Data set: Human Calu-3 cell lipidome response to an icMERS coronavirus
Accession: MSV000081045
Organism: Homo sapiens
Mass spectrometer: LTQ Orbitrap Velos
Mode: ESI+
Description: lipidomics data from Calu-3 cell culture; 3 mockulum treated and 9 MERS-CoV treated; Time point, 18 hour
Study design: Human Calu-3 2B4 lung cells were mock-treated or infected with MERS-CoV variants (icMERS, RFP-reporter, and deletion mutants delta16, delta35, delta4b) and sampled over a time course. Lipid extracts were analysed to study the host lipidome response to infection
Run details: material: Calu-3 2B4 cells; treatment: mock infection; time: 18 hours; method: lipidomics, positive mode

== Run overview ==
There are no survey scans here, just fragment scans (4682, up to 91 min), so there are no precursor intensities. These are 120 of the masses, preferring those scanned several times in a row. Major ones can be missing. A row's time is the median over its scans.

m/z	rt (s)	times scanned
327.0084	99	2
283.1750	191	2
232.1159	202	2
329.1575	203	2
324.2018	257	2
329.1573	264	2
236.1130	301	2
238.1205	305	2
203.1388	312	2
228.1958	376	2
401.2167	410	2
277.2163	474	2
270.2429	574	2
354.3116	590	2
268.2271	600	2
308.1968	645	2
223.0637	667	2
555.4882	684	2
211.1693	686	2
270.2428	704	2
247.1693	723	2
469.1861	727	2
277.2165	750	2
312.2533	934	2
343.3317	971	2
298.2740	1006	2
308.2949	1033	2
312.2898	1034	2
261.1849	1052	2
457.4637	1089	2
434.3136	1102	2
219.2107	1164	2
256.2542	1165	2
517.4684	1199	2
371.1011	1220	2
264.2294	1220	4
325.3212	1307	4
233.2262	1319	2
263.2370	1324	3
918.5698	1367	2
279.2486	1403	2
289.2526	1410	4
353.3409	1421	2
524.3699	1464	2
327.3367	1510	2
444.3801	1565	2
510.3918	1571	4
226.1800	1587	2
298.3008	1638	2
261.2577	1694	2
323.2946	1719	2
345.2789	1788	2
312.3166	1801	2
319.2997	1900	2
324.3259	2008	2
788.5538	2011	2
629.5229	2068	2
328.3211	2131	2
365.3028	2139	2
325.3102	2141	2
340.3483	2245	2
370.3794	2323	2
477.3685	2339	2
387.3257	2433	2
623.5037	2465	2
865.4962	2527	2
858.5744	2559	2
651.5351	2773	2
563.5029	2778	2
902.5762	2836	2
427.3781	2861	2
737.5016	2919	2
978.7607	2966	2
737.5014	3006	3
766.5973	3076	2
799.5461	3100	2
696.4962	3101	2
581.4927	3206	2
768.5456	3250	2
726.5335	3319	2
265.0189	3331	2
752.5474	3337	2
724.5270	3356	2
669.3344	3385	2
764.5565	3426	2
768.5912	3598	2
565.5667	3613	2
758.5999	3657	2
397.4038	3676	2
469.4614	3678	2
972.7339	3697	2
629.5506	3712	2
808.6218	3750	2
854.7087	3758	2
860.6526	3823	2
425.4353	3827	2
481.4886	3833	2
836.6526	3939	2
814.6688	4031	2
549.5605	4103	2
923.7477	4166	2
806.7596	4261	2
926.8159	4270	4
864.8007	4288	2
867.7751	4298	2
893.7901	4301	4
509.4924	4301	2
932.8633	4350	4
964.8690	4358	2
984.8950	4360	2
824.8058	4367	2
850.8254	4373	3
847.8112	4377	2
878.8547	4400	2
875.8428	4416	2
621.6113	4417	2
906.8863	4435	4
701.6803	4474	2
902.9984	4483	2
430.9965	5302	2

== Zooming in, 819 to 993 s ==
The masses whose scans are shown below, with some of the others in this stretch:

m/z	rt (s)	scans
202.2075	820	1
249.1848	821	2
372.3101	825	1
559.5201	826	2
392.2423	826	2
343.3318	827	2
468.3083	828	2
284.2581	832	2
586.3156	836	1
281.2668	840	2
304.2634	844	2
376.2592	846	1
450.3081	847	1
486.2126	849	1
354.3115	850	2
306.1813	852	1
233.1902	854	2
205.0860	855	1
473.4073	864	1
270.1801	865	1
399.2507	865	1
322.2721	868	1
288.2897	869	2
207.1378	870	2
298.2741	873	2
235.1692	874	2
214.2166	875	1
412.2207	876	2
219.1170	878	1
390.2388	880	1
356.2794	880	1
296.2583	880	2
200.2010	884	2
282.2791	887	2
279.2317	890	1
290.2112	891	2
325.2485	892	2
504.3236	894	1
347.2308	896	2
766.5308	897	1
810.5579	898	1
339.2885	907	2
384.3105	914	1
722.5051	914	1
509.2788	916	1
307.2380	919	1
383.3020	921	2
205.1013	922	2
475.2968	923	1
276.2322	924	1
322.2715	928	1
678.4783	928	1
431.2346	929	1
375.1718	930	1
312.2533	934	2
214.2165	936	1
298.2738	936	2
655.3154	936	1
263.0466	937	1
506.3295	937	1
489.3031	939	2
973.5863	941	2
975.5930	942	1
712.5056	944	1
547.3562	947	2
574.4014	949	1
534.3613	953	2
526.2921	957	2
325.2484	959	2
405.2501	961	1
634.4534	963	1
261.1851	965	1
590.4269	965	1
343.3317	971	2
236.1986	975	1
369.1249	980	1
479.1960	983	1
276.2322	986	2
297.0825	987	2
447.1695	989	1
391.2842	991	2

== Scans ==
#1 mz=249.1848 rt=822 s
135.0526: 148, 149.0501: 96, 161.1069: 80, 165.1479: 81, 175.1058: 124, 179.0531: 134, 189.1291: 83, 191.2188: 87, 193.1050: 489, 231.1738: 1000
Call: Likely formula C16H24O2 ([M+H]+, ion C16H25O2+).
Structure candidates for C16H24O2 [M+H]+, most likely first: 39% 2,4,6-tri(propan-2-yl)benzoic acid, CC(C)c1cc(C(C)C)c(C(=O)O)c(C(C)C)c1; 61% not listed
Peaks: 231.1738 = C16H23O+ (H2O lost)

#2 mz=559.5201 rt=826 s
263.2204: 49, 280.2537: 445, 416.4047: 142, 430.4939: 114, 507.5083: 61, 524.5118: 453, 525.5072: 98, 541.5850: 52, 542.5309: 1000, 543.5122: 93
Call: Best ion formula, uncertain: C36H67N2O2+. This scan alone may not settle the call. Much of the strong signal is not assigned to this ion.

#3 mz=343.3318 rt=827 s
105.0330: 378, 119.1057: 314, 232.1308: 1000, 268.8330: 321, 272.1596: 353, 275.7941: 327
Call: Best ion formula, uncertain: C20H43N2O2+. This scan alone may not settle the call. Much of the strong signal is not assigned to this ion.

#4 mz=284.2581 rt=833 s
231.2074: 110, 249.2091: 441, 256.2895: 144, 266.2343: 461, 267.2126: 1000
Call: Ion formula C17H34NO2+; adduct and structure open. This scan alone may not settle the call. Much of the strong signal is not assigned to this ion.

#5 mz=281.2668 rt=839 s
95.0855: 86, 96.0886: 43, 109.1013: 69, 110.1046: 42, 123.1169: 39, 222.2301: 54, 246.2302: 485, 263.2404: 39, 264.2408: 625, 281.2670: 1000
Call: Ion formula C18H34NO+; adduct and structure open. The selected precursor is its M+1 isotope peak.

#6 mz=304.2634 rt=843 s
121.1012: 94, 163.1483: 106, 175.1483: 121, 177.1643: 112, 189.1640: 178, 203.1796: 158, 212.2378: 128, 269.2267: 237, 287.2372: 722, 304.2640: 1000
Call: Likely formula C20H33NO ([M+H]+, ion C20H34NO+). Likely class: Fatty Acyls.
Peaks: 121.1012 = C9H13+; 163.1483 = C12H19+; 175.1483 = C13H19+; 177.1643 = C13H21+; 189.1640 = C14H21+; 203.1796 = C15H23+; 212.2378 = C14H30N+ (C6H4O lost); 269.2267 = C20H29+ (H2O + NH3 lost); 287.2372 = C20H31O+ (NH3 lost); 304.2640 = C20H34NO+ precursor

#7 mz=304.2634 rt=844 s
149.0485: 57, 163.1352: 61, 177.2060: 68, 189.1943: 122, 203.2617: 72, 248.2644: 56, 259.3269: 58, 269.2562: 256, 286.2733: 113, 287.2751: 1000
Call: Best ion formula, uncertain: C20H34NO+. Much of the strong signal is not assigned to this ion.

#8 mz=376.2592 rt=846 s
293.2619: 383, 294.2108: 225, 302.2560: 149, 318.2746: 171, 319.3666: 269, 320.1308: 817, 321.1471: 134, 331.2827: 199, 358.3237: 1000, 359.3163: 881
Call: Best ion formula, uncertain: C21H34N3O3+. This scan alone may not settle the call.

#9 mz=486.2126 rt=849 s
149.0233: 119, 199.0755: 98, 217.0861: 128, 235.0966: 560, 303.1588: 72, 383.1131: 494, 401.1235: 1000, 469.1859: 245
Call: Best ion formula, uncertain: C26H32NO8+.
Peaks: 149.0233 = C8H5O3+; 199.0755 = C13H11O2+; 217.0861 = C13H13O3+; 235.0966 = C13H15O4+; 303.1588 = C18H23O4+; 383.1131 = C21H19O7+; 401.1235 = C21H21O8+ (C5H11N lost); 469.1859 = C26H29O8+ (NH3 lost)

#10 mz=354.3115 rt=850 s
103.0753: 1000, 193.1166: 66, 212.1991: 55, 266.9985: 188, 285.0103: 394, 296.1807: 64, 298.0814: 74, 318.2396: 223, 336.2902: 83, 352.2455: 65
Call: Reads as siloxane background ion.

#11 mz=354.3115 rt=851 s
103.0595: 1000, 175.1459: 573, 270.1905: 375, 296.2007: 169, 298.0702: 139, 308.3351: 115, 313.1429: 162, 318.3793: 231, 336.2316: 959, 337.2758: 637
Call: Reads as siloxane background ion. This scan alone may not settle the call.

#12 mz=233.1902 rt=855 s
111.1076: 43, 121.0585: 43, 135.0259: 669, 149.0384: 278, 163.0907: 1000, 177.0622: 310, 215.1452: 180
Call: Ion formula C16H25O+; adduct and structure open. This scan alone may not settle the call. Much of the strong signal is not assigned to this ion.

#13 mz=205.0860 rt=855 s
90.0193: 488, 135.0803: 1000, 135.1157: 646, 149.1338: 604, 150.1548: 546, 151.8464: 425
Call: Best ion formula, uncertain: C12H13O3+.

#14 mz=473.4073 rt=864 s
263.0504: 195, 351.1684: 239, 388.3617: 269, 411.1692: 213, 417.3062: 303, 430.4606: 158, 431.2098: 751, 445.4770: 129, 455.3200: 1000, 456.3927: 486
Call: Best ion formula, uncertain: C28H54N2NaO2+. Another ion of the same compound would help confirm this. Much of the strong signal is not assigned to this ion.

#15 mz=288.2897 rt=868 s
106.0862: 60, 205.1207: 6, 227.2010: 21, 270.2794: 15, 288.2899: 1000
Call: Ion formula C17H38NO2+; adduct and structure open.
Peaks: 106.0862 = C4H12NO2+; 270.2794 = C17H36NO+ (H2O lost); 288.2899 = C17H38NO2+ precursor

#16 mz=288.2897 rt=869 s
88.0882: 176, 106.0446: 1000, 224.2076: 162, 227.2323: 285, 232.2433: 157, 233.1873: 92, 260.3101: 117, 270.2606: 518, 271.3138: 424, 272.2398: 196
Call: Best ion formula, uncertain: C17H38NO2+. Much of the strong signal is not assigned to this ion.

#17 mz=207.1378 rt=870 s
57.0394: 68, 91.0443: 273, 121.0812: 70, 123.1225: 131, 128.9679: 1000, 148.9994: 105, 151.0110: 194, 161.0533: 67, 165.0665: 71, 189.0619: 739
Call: Ion formula C13H19O2+; adduct and structure open. This scan alone may not settle the call. Much of the strong signal is not assigned to this ion.

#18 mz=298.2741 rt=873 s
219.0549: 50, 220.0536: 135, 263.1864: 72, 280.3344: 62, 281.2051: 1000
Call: Ion formula C18H36NO2+; adduct and structure open. Much of the strong signal is not assigned to this ion.

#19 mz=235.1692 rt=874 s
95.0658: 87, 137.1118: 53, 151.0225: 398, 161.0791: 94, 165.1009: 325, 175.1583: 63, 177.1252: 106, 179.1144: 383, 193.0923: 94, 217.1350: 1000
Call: Ion formula C15H23O2+; adduct and structure open. This scan alone may not settle the call. Much of the strong signal is not assigned to this ion.

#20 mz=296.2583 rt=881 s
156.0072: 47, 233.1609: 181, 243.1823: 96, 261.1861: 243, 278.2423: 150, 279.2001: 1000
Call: Best ion formula, uncertain: C18H34NO2+. Much of the strong signal is not assigned to this ion.

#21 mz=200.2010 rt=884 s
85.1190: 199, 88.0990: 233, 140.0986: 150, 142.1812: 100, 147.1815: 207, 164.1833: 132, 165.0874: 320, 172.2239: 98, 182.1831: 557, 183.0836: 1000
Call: Best ion formula, uncertain: C12H26NO+. Much of the strong signal is not assigned to this ion.

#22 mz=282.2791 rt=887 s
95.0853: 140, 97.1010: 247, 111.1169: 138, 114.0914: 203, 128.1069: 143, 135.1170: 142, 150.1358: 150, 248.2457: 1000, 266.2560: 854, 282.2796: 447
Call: Ion formula C18H36NO+; adduct and structure open. Much of the strong signal is not assigned to this ion.

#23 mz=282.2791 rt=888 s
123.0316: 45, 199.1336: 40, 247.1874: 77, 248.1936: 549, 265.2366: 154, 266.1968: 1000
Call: Best ion formula, uncertain: C18H36NO+. Much of the strong signal is not assigned to this ion.

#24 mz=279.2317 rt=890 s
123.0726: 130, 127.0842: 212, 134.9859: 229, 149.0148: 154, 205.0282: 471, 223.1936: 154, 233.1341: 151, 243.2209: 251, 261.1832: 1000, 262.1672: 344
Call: Best ion formula, uncertain: C18H31O2+. Much of the strong signal is not assigned to this ion.

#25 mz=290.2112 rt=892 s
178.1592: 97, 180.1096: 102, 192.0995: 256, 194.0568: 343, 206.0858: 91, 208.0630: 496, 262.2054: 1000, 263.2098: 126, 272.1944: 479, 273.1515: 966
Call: Best ion formula, uncertain: C18H28NO2+. Much of the strong signal is not assigned to this ion.

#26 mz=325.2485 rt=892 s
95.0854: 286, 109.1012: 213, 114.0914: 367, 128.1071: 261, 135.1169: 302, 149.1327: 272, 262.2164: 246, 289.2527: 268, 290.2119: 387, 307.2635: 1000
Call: Best ion formula, uncertain: C18H33N2O3+. This scan alone may not settle the call.
Peaks: 95.0854 = C7H11+; 109.1012 = C8H13+; 114.0914 = C6H12NO+; 128.1071 = C7H14NO+; 135.1169 = C10H15+; 149.1327 = C11H17+; 262.2164 = C17H28NO+ (CH5NO2 lost); 290.2119 = C18H28NO2+ (H2O + NH3 lost)

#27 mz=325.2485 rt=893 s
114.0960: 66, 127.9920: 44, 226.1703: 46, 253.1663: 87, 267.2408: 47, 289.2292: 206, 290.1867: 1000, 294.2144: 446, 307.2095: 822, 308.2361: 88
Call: Best ion formula, uncertain: C18H33N2O3+. Another ion of the same compound would help confirm this. Much of the strong signal is not assigned to this ion.

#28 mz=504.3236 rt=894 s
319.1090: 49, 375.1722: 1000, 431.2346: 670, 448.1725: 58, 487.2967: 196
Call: Best ion formula, uncertain: C29H47NO4P+.
Structure candidates for C29H43O4P [M+NH4]+, most likely first: 47% CC(C)(C)c1cc2c(c(C(C)(C)C)c1)OP(=O)(O)Oc1c(cc(C(C)(C)C)cc1C(C)(C)C)C2; 53% not listed
Peaks: 319.1090 = C17H20O4P+; 375.1722 = C21H28O4P+; 431.2346 = C25H36O4P+ (C4H11N lost); 487.2967 = C29H44O4P+ (NH3 lost)

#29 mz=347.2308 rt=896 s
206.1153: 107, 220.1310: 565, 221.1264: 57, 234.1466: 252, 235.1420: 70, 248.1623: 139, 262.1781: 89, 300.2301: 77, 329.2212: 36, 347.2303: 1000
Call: Best ion formula, uncertain: C18H32N2NaO3+.
Peaks: 206.1153 = C10H17NNaO2+; 220.1310 = C11H19NNaO2+; 221.1264 = C10H18N2NaO2+; 234.1466 = C12H21NNaO2+; 235.1420 = C11H20N2NaO2+; 248.1623 = C13H23NNaO2+ (C5H9NO lost); 262.1781 = C14H25NNaO2+ (C4H7NO lost); 329.2212 = C18H30N2NaO2+ (H2O lost); 347.2303 = C18H32N2NaO3+ precursor

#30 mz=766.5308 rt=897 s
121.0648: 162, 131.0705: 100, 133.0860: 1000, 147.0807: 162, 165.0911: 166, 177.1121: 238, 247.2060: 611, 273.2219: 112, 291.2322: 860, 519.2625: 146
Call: Tentatively CCCCCCCCCc1ccc(OCCOCCOCCOCCOCCOCCOCCOCCOCCOCCOCCOCCO)cc1 or a related isomer (C39H72O13, [M+NH4]+). Likely class: Phenol ethers.
Structure candidates for C39H72O13 [M+NH4]+, most likely first: 36% CCCCCCCCCc1ccc(OCCOCCOCCOCCOCCOCCOCCOCCOCCOCCOCCOCCO)cc1; 4% CCC(C)CCC(CC)c1ccc(OCCOCCOCCOCCOCCOCCOCCOCCOCCOCCOCCOCCO)cc1; 3% CCCCCCC(C)(C)c1ccc(OCCOCCOCCOCCOCCOCCOCCOCCOCCOCCOCCOCCO)cc1; 57% not listed
Peaks: 121.0648 = C8H9O+; 131.0705 = C6H11O3+; 133.0860 = C6H13O3+; 147.0807 = C10H11O+; 165.0911 = C10H13O2+; 177.1121 = C8H17O4+; 247.2060 = C17H27O+; 273.2219 = C19H29O+; 291.2322 = C19H31O2+

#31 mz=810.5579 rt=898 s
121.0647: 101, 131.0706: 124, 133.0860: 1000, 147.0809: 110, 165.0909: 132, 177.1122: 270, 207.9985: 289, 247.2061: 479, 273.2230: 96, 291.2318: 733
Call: Tentatively CCCCCCCCCc1ccc(OCCOCCOCCOCCOCCOCCOCCOCCOCCOCCOCCOCCOCCO)cc1 or a related isomer (C41H76O14, [M+NH4]+). Likely class: Phenol ethers.
Structure candidates for C41H76O14 [M+NH4]+, most likely first: 38% CCCCCCCCCc1ccc(OCCOCCOCCOCCOCCOCCOCCOCCOCCOCCOCCOCCOCCO)cc1; 6% CCC(C)CCC(CC)c1ccc(OCCOCCOCCOCCOCCOCCOCCOCCOCCOCCOCCOCCOCCO)cc1; 5% CCCCCCC(C)(C)c1ccc(OCCOCCOCCOCCOCCOCCOCCOCCOCCOCCOCCOCCOCCO)cc1; 4% CCCCCC(C)(CC)c1ccc(OCCOCCOCCOCCOCCOCCOCCOCCOCCOCCOCCOCCOCCO)cc1; 47% not listed
Peaks: 121.0647 = C8H9O+; 131.0706 = C6H11O3+; 133.0860 = C6H13O3+; 147.0809 = C10H11O+; 165.0909 = C10H13O2+; 177.1122 = C8H17O4+; 247.2061 = C17H27O+; 291.2318 = C19H31O2+

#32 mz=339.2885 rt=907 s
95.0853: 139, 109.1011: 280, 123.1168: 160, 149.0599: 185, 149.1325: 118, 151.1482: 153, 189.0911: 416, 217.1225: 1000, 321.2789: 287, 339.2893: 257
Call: Ion formula C21H39O3+; adduct and structure open.

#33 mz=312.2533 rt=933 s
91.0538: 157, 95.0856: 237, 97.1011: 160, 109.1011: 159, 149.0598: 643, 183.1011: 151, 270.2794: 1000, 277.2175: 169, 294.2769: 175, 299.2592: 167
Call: Best ion formula, uncertain: C18H34NO3+.

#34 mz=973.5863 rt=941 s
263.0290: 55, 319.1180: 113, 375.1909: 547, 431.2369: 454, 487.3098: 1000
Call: Best ion formula, uncertain: C58H87O8P2+. This scan alone may not settle the call.
Peaks: 487.3098 = C26H49O4P2+

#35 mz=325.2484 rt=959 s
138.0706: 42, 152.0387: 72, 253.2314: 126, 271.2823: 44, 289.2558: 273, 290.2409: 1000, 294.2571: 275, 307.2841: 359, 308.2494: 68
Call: Best ion formula, uncertain: C18H33N2O3+. This scan alone may not settle the call. Much of the strong signal is not assigned to this ion.

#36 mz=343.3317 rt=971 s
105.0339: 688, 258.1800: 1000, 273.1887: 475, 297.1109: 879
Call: Best ion formula, uncertain: C20H43N2O2+. This scan alone may not settle the call.

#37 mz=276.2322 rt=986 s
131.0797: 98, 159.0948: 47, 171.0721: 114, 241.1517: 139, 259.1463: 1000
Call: Ion formula C18H30NO+; adduct and structure open. This scan alone may not settle the call. Much of the strong signal is not assigned to this ion.

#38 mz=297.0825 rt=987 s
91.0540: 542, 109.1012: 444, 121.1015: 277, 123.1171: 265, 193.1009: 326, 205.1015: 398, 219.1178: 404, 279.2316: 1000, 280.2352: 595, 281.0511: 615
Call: Low-mass fragments fit 91.0540 C7H7+. Possible markers: 91.0540 (benzyl or tropylium). No confident formula. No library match.

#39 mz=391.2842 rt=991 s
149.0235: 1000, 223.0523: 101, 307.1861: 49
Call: Tentatively Diisooctyl phthalate, CC(C)CCCCCOC(=O)c1ccccc1C(=O)OCCCCCC(C)C or a related isomer (C24H38O4, [M+H]+). Likely class: Benzene and substituted derivatives.
Structure candidates for C24H38O4 [M+H]+, most likely first: 9% Diisooctyl phthalate, CC(C)CCCCCOC(=O)c1ccccc1C(=O)OCCCCCC(C)C; 8% Dioctyl Phthalate, CCCCCCCCOC(=O)c1ccccc1C(=O)OCCCCCCCC; 5% Di-n-2-propylpentylphthalate, CCCC(CCC)COC(=O)c1ccccc1C(=O)OCC(CCC)CCC; 78% not listed
Peaks: 149.0235 = C8H5O3+

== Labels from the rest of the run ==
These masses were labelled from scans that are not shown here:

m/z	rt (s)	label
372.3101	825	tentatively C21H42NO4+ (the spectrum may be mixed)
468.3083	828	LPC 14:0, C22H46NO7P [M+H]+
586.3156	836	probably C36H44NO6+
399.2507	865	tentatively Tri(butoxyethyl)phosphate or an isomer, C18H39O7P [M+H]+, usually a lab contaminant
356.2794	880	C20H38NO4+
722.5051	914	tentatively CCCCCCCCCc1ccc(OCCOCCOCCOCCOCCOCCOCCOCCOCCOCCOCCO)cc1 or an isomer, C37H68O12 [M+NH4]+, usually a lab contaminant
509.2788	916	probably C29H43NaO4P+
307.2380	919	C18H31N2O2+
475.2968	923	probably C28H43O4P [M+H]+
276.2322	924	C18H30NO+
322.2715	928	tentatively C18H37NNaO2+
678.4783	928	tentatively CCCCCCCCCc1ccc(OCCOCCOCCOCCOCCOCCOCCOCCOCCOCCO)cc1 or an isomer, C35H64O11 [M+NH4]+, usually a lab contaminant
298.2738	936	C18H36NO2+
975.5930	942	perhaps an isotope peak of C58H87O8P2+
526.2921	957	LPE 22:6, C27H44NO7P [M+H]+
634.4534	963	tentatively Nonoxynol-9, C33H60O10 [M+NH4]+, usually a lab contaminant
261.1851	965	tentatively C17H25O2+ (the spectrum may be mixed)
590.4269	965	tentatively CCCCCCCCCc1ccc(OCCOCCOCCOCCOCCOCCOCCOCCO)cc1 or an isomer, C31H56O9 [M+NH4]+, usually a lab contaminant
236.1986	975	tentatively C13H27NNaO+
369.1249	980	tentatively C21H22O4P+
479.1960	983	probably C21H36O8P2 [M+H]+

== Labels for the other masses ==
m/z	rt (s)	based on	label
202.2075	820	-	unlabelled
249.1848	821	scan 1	probably C16H24O2 [M+H]+
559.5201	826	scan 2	tentatively C36H67N2O2+ (the spectrum may be mixed)
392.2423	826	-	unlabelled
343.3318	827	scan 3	tentatively C20H43N2O2+ (the spectrum may be mixed)
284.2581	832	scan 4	probably C17H34NO2+ (the spectrum may be mixed)
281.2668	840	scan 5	perhaps an isotope peak of C18H34NO+
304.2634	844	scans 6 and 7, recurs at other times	probably C20H33NO [M+H]+ (perhaps background, or a peak's tail)
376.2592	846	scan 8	tentatively C21H34N3O3+
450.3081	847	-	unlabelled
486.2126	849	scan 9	tentatively C26H32NO8+
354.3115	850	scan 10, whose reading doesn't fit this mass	unlabelled
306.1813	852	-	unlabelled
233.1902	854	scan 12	probably C16H25O+ (the spectrum may be mixed)
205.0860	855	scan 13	tentatively C12H13O3+
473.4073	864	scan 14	tentatively C28H54N2NaO2+ (the spectrum may be mixed)
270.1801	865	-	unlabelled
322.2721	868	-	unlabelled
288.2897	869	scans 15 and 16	C17H38NO2+
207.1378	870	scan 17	probably C13H19O2+ (the spectrum may be mixed)
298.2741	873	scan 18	probably C18H36NO2+ (the spectrum may be mixed)
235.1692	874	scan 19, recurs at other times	probably C15H23O2+ (the spectrum may be mixed) (perhaps background, or a peak's tail)
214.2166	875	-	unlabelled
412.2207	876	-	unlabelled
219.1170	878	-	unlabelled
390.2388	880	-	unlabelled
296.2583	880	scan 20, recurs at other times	tentatively C18H34NO2+ (the spectrum may be mixed) (perhaps background, or a peak's tail)
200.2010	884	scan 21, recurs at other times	tentatively C12H26NO+ (the spectrum may be mixed) (perhaps background, or a peak's tail)
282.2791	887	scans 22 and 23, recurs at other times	probably C18H36NO+ (the spectrum may be mixed) (perhaps background, or a peak's tail)
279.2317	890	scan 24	tentatively C18H31O2+ (the spectrum may be mixed)
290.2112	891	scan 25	tentatively C18H28NO2+ (the spectrum may be mixed)
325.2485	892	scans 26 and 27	tentatively C18H33N2O3+
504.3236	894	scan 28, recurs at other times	tentatively C29H47NO4P+ (perhaps background, or a peak's tail)
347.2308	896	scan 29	tentatively C18H32N2NaO3+
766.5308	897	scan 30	tentatively CCCCCCCCCc1ccc(OCCOCCOCCOCCOCCOCCOCCOCCOCCOCCOCCOCCO)cc1 or an isomer, C39H72O13 [M+NH4]+, usually a lab contaminant
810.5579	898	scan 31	tentatively CCCCCCCCCc1ccc(OCCOCCOCCOCCOCCOCCOCCOCCOCCOCCOCCOCCOCCO)cc1 or an isomer, C41H76O14 [M+NH4]+, usually a lab contaminant
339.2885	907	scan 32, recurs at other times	probably C21H39O3+ (perhaps background, or a peak's tail)
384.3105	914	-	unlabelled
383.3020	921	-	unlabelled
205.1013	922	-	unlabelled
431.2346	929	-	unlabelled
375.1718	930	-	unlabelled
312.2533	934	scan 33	tentatively C18H34NO3+
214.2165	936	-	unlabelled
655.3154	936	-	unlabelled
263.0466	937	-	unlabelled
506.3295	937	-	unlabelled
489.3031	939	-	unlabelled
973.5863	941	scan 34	tentatively C58H87O8P2+
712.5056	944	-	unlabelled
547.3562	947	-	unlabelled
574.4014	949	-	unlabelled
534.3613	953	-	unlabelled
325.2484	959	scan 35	tentatively C18H33N2O3+ (the spectrum may be mixed)
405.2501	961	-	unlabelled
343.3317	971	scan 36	tentatively C20H43N2O2+
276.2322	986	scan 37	probably C18H30NO+ (the spectrum may be mixed)
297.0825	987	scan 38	unlabelled
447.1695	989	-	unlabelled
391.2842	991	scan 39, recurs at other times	tentatively Diisooctyl phthalate or an isomer, C24H38O4 [M+H]+, usually a lab contaminant (perhaps background, or a peak's tail)